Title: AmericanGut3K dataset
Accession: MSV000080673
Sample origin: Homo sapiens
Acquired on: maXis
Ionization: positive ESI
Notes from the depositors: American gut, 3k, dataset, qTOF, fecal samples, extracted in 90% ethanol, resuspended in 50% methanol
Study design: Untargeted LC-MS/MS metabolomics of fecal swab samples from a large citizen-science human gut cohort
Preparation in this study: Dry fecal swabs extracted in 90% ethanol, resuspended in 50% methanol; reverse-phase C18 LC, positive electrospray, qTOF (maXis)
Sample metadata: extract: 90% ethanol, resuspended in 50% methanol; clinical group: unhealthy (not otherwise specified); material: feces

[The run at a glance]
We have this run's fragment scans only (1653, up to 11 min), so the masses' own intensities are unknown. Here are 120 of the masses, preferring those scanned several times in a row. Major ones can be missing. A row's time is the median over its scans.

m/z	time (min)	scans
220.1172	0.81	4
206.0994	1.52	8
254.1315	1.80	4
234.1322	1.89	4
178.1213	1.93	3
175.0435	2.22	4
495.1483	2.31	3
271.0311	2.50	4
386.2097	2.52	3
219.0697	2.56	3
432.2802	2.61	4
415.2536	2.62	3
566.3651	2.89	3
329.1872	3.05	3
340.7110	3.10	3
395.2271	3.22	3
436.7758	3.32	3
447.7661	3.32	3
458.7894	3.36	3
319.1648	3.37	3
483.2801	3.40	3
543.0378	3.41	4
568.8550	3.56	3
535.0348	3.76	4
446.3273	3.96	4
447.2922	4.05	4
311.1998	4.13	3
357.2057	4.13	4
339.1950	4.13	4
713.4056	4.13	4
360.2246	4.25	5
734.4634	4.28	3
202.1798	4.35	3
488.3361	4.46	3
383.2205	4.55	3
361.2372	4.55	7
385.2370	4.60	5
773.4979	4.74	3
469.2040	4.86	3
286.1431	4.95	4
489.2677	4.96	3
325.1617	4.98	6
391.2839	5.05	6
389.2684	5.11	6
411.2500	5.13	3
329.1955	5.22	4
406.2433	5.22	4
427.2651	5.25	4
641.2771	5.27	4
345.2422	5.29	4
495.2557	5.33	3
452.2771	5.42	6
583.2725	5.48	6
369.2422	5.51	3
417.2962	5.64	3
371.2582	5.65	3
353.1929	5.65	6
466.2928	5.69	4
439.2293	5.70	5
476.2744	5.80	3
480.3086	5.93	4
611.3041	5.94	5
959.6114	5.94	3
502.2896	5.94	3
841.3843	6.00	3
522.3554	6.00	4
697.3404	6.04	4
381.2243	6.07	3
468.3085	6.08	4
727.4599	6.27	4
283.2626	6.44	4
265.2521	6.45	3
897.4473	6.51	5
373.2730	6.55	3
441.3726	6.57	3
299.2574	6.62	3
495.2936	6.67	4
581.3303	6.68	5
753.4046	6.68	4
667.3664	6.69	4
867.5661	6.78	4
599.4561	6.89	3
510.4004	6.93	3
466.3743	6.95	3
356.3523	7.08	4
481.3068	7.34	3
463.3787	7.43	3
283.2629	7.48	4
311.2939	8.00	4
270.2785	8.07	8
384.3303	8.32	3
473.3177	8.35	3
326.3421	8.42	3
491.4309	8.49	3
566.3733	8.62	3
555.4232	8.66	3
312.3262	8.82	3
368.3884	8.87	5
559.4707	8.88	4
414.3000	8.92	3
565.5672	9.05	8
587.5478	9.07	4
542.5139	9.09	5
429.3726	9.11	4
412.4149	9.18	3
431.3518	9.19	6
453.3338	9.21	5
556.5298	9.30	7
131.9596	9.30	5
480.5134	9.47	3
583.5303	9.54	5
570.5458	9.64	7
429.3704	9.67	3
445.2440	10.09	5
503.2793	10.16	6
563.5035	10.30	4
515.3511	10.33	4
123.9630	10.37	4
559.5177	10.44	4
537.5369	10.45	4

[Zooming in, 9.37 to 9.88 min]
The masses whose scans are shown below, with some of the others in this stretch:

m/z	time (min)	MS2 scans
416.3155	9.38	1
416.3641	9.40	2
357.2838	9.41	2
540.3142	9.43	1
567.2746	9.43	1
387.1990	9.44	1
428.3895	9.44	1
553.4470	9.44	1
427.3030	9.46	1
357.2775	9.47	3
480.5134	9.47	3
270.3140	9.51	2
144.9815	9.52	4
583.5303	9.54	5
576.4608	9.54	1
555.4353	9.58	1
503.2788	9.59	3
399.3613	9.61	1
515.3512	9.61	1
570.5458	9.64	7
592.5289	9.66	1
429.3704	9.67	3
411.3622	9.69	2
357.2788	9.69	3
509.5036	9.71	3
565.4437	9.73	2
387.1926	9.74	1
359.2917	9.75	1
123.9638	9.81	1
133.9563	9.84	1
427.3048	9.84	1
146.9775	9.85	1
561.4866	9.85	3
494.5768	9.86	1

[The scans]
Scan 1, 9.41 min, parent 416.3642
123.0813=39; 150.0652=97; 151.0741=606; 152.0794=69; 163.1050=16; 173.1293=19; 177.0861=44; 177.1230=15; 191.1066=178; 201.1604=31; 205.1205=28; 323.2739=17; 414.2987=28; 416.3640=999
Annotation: Candidate ion formulas, none certain: C24H51NO2P+ 0.09; C26H46N3O+ 0.09.

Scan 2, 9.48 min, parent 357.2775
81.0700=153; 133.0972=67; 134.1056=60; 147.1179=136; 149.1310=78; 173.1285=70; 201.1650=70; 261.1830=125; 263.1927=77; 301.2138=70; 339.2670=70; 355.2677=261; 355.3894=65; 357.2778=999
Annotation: Ion formula probably C24H37O2+. A better scan would help confirm this.

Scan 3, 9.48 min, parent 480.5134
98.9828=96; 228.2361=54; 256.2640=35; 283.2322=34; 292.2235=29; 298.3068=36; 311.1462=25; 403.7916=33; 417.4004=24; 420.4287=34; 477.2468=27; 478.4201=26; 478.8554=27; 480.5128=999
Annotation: Ion formula probably C32H66NO+. A better scan would help confirm this.

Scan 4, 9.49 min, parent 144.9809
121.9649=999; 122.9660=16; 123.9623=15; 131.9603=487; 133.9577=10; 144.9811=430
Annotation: Likely inorganic or metal-containing ion.

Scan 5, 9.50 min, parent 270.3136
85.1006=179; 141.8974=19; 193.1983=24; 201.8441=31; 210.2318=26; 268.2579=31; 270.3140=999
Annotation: Ion formula probably C18H40N+. Likely class: Organonitrogen compounds.
Peak assignments:
270.3140 C18H40N+ (precursor)
85.1006 C6H13+

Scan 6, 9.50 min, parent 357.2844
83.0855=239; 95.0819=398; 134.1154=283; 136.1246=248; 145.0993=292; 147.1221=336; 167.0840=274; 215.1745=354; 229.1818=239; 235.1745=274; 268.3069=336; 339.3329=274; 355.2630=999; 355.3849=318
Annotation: Low-mass fragments fit 147.1221 C5H15N4O+, 83.0855 C6H11+.

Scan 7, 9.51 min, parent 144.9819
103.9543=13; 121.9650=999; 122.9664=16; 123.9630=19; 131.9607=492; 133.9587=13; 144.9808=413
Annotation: Likely inorganic or metal-containing ion.

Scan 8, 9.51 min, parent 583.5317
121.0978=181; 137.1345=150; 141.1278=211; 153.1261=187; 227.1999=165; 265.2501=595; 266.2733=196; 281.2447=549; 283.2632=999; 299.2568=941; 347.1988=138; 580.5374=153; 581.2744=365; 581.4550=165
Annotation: Ion formula probably C36H71O5+.
Structure candidates for C36H70O5 [M+H]+, most likely first:
12-(12-hydroxyoctadecanoyloxy)octadecanoic acid, CCCCCCC(O)CCCCCCCCCCC(=O)OC(CCCCCC)CCCCCCCCCCC(=O)O, p=7%
12-hydroxy-2-octadecanoyloxyoctadecanoic acid, CCCCCCCCCCCCCCCCCC(=O)OC(CCCCCCCCCC(O)CCCCCC)C(=O)O, p=4%
other, p=89%
Peak assignments:
299.2568 C18H35O3+
283.2632 C18H35O2+
281.2447 C18H33O2+
265.2501 C18H33O+
227.1999 C14H27O2+
153.1261 C10H17O+
141.1278 C9H17O+

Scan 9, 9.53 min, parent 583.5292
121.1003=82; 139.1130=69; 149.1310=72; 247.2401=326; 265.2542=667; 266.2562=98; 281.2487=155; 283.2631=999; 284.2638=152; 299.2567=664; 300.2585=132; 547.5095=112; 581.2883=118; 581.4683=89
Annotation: Likely formula C36H70O5 ([M+H]+, ion C36H71O5+). A better scan would help confirm this.
Structure candidates for C36H70O5 [M+H]+, most likely first:
12-(7-hydroxyoctadecanoyloxy)octadecanoic acid, CCCCCCCCCCCC(O)CCCCCC(=O)OC(CCCCCC)CCCCCCCCCCC(=O)O, p=27%
12-(12-hydroxyoctadecanoyloxy)octadecanoic acid, CCCCCCC(O)CCCCCCCCCCC(=O)OC(CCCCCC)CCCCCCCCCCC(=O)O, p=19%
other, p=54%
Peak assignments:
547.5095 C36H67O3+ loss of 2 H2O
299.2567 C18H35O3+
283.2631 C18H35O2+
247.2401 C18H31+
149.1310 C11H17+
121.1003 C9H13+

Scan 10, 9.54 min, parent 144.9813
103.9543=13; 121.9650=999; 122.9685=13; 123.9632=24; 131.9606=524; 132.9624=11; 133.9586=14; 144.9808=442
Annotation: Likely inorganic or metal-containing ion.

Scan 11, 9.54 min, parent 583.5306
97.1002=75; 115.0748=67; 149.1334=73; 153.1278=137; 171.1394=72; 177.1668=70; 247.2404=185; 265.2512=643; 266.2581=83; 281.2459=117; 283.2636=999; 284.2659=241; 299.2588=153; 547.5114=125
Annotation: Likely formula C36H70O5 ([M+H]+, ion C36H71O5+). Likely class: Fatty Acyls.
Structure candidates for C36H70O5 [M+H]+, most likely first:
12-(12-hydroxyoctadecanoyloxy)octadecanoic acid, CCCCCCC(O)CCCCCCCCCCC(=O)OC(CCCCCC)CCCCCCCCCCC(=O)O, p=13%
12-(7-hydroxyoctadecanoyloxy)octadecanoic acid, CCCCCCCCCCCC(O)CCCCCC(=O)OC(CCCCCC)CCCCCCCCCCC(=O)O, p=6%
other, p=81%
Peak assignments:
299.2588 C18H35O3+
283.2636 C18H35O2+
281.2459 C18H33O2+
265.2512 C18H33O+
247.2404 C18H31+
153.1278 C10H17O+
115.0748 C6H11O2+
97.1002 C7H13+

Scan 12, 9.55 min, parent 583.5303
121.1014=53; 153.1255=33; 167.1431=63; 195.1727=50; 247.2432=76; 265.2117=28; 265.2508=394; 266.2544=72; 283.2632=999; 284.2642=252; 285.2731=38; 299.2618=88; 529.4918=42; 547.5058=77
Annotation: Likely formula C36H70O5 ([M+H]+, ion C36H71O5+). Likely class: Fatty Acyls.
Structure candidates for C36H70O5 [M+H]+, most likely first:
12-(12-hydroxyoctadecanoyloxy)octadecanoic acid, CCCCCCC(O)CCCCCCCCCCC(=O)OC(CCCCCC)CCCCCCCCCCC(=O)O, p=13%
12-(7-hydroxyoctadecanoyloxy)octadecanoic acid, CCCCCCCCCCCC(O)CCCCCC(=O)OC(CCCCCC)CCCCCCCCCCC(=O)O, p=6%
other, p=81%
Peak assignments:
547.5058 C36H67O3+ loss of 2 H2O
529.4918 C36H65O2+ loss of 3 H2O
283.2632 C18H35O2+
265.2508 C18H33O+
195.1727 C13H23O+
167.1431 C11H19O+
121.1014 C9H13+

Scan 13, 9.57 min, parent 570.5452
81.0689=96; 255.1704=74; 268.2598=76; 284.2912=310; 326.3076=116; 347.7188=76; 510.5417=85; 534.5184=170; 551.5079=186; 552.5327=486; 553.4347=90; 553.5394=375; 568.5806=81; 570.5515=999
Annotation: Mass differences fit H2O to 552.5327, 2 H2O to 534.5184. Candidate ion formulas, none certain: C35H72NO4+ 0.94. The first would be C35H71NO4 as [M+H]+. Assuming C35H72NO4+: assigned product ions: 552.5327 C35H70NO3+, 534.5184 C35H68NO2+, 284.2912 C18H38NO+, 268.2598 C17H34NO+, 81.0689 C6H9+.

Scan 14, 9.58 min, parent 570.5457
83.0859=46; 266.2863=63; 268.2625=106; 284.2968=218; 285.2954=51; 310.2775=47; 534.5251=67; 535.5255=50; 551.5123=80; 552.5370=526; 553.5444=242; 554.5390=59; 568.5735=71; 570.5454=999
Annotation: [M+H]+ of Cer 35:0;O3, C35H71NO4.
Peak assignments:
570.5454 C35H72NO4+ (precursor)
552.5370 C35H70NO3+ loss of H2O
534.5251 C35H68NO2+ loss of 2 H2O
268.2625 C17H34NO+
83.0859 C6H11+

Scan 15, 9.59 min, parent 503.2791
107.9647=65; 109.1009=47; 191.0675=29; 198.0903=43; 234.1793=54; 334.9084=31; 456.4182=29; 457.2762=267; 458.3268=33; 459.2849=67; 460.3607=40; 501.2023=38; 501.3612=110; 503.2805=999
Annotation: Mass differences fit CO2 to 459.2849. Low-mass fragments fit 109.1009 C8H13+.

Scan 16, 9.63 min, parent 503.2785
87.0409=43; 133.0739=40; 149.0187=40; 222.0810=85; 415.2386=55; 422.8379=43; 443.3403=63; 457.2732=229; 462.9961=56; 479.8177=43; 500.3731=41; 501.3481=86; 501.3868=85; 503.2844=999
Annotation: Mass differences fit CH2O2 to 457.2732.

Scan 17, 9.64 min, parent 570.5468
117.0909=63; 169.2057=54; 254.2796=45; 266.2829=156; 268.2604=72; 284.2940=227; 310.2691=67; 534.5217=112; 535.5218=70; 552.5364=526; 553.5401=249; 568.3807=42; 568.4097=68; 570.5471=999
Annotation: Probably Cer 35:0;O3, C35H71NO4, as [M+H]+.
Peak assignments:
570.5471 C35H72NO4+ (precursor)
552.5364 C35H70NO3+ loss of H2O
534.5217 C35H68NO2+ loss of 2 H2O
284.2940 C18H38NO+
268.2604 C17H34NO+
266.2829 C18H36N+
117.0909 C6H13O2+

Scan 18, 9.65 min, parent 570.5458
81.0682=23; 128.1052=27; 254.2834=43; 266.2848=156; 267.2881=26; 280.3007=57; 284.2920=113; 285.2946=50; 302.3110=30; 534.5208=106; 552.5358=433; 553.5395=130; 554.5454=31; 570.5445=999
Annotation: [M+H]+ of Cer 35:0;O3, C35H71NO4.
Peak assignments:
570.5445 C35H72NO4+ (precursor)
552.5358 C35H70NO3+ loss of H2O
534.5208 C35H68NO2+ loss of 2 H2O
284.2920 C18H38NO+
280.3007 C19H38N+
266.2848 C18H36N+
254.2834 C17H36N+
128.1052 C7H14NO+
81.0682 C6H9+

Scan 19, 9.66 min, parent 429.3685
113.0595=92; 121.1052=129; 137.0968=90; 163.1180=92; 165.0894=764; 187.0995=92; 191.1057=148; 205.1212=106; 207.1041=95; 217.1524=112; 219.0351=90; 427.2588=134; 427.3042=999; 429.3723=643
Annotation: The ion is C29H49O2+. A better scan would help confirm this.

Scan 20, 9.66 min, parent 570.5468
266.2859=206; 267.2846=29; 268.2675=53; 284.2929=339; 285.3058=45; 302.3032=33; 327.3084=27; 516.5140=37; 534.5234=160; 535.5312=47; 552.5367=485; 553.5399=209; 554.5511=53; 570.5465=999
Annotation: A weak lead: Cer 35:0;O3, C35H71NO4, [M+H]+.
Peak assignments:
570.5465 C35H72NO4+ (precursor)
552.5367 C35H70NO3+ loss of H2O
534.5234 C35H68NO2+ loss of 2 H2O
516.5140 C35H66NO+ loss of 3 H2O
302.3032 C18H40NO2+
284.2929 C18H38NO+

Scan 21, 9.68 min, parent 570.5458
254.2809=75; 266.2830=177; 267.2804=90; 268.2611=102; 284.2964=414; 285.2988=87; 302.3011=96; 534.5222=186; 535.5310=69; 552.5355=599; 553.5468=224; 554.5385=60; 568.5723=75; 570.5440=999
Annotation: Likely formula C35H71NO4 ([M+H]+, ion C35H72NO4+).
Peak assignments:
570.5440 C35H72NO4+ (precursor)
552.5355 C35H70NO3+ loss of H2O
534.5222 C35H68NO2+ loss of 2 H2O
302.3011 C18H40NO2+
268.2611 C17H34NO+
266.2830 C18H36N+
254.2809 C17H36N+

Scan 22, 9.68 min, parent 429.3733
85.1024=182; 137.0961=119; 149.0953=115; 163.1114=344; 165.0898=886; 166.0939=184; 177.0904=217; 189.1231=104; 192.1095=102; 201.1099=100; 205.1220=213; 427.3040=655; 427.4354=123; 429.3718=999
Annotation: The ion is C29H49O2+. A better scan would help confirm this.
Peak assignments:
429.3718 C29H49O2+ (precursor)
205.1220 C13H17O2+
177.0904 C11H13O2+
165.0898 C10H13O2+
163.1114 C11H15O+
149.0953 C10H13O+
137.0961 C9H13O+

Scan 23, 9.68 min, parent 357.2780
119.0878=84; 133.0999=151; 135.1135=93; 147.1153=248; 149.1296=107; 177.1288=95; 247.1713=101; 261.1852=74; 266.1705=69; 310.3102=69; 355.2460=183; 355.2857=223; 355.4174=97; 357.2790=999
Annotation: Ion formula probably C24H37O2+.

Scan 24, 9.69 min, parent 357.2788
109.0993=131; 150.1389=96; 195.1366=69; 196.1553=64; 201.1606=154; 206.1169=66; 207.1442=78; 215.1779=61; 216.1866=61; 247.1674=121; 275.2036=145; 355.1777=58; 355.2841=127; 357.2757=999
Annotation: Ion formula probably C24H37O2+.

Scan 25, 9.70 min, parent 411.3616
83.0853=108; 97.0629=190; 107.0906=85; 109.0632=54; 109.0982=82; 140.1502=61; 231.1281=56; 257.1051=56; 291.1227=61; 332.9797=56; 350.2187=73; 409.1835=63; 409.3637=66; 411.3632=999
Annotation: Ion formula probably C29H47O+. A better scan would help confirm this.

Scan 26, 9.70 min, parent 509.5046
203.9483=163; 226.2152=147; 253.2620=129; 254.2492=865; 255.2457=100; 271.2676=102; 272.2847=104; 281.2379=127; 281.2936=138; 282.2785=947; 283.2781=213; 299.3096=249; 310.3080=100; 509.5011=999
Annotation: Ion formula probably C32H65N2O2+. A better scan would help confirm this.

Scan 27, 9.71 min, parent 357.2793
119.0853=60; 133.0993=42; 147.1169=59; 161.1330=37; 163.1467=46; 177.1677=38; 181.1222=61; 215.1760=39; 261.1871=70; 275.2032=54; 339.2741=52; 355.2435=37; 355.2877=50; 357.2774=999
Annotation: Ion formula probably C24H37O2+.

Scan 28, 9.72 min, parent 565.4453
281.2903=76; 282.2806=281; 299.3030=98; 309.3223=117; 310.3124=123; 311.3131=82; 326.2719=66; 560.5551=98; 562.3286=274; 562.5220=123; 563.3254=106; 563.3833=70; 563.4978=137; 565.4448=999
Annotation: Ion formula probably C32H62NaO6+. Another ion of the same compound would help confirm this.

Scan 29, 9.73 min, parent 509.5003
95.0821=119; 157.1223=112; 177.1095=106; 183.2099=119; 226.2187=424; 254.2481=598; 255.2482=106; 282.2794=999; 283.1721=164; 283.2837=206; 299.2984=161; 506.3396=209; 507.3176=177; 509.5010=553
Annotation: Ion formula probably C32H65N2O2+. A better scan would help confirm this.
Structure candidates for C32H64N2O2 [M+H]+, most likely first:
N-[2-(tetradecanoylamino)ethyl]hexadecanamide, CCCCCCCCCCCCCCCC(=O)NCCNC(=O)CCCCCCCCCCCCC, p=11%
N-[4-(tetradecanoylamino)butyl]tetradecanamide, CCCCCCCCCCCCCC(=O)NCCCCNC(=O)CCCCCCCCCCCCC, p=3%
other, p=86%
Peak assignments:
509.5010 C32H65N2O2+ (precursor)
282.2794 C18H36NO+
254.2481 C16H32NO+
183.2099 C13H27+
157.1223 C9H17O2+

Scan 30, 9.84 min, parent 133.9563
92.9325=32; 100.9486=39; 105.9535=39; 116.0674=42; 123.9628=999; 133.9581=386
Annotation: Likely inorganic or metal-containing ion. A better scan would help confirm this.

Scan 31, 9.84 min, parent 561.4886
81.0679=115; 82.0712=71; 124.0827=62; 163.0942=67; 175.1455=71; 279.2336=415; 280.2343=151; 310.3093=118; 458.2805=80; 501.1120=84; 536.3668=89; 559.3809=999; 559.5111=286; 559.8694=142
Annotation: Ion formula probably C36H65O4+. A better scan would help confirm this.

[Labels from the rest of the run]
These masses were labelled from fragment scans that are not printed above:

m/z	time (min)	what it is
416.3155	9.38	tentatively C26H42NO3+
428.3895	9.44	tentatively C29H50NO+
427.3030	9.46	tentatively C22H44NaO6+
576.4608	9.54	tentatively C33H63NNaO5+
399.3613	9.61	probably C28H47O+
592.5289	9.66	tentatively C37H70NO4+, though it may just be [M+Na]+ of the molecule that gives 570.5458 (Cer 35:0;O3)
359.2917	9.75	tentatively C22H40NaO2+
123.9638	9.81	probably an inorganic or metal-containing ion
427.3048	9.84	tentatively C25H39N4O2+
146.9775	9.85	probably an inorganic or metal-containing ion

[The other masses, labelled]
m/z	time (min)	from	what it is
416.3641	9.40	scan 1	unassigned
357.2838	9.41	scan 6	unassigned
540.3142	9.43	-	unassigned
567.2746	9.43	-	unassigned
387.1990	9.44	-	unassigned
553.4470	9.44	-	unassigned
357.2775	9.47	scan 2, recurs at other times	tentatively C24H37O2+ (perhaps background, or a peak's tail)
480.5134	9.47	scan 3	tentatively C32H66NO+
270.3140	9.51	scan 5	tentatively C18H40N+
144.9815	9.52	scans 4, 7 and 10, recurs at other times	probably an inorganic or metal-containing ion (perhaps background, or a peak's tail)
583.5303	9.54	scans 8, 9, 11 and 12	probably C36H70O5 [M+H]+
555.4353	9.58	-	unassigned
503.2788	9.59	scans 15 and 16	unassigned
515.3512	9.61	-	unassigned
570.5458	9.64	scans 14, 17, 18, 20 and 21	Cer 35:0;O3, C35H71NO4 [M+H]+
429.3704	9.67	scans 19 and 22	probably C29H49O2+
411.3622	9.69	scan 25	tentatively C29H47O+
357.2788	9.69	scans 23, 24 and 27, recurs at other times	tentatively C24H37O2+ (perhaps background, or a peak's tail)
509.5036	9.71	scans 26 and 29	tentatively C32H65N2O2+
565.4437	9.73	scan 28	tentatively C32H62NaO6+
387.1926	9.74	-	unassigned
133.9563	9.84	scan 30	probably an inorganic or metal-containing ion
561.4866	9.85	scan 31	tentatively C36H65O4+
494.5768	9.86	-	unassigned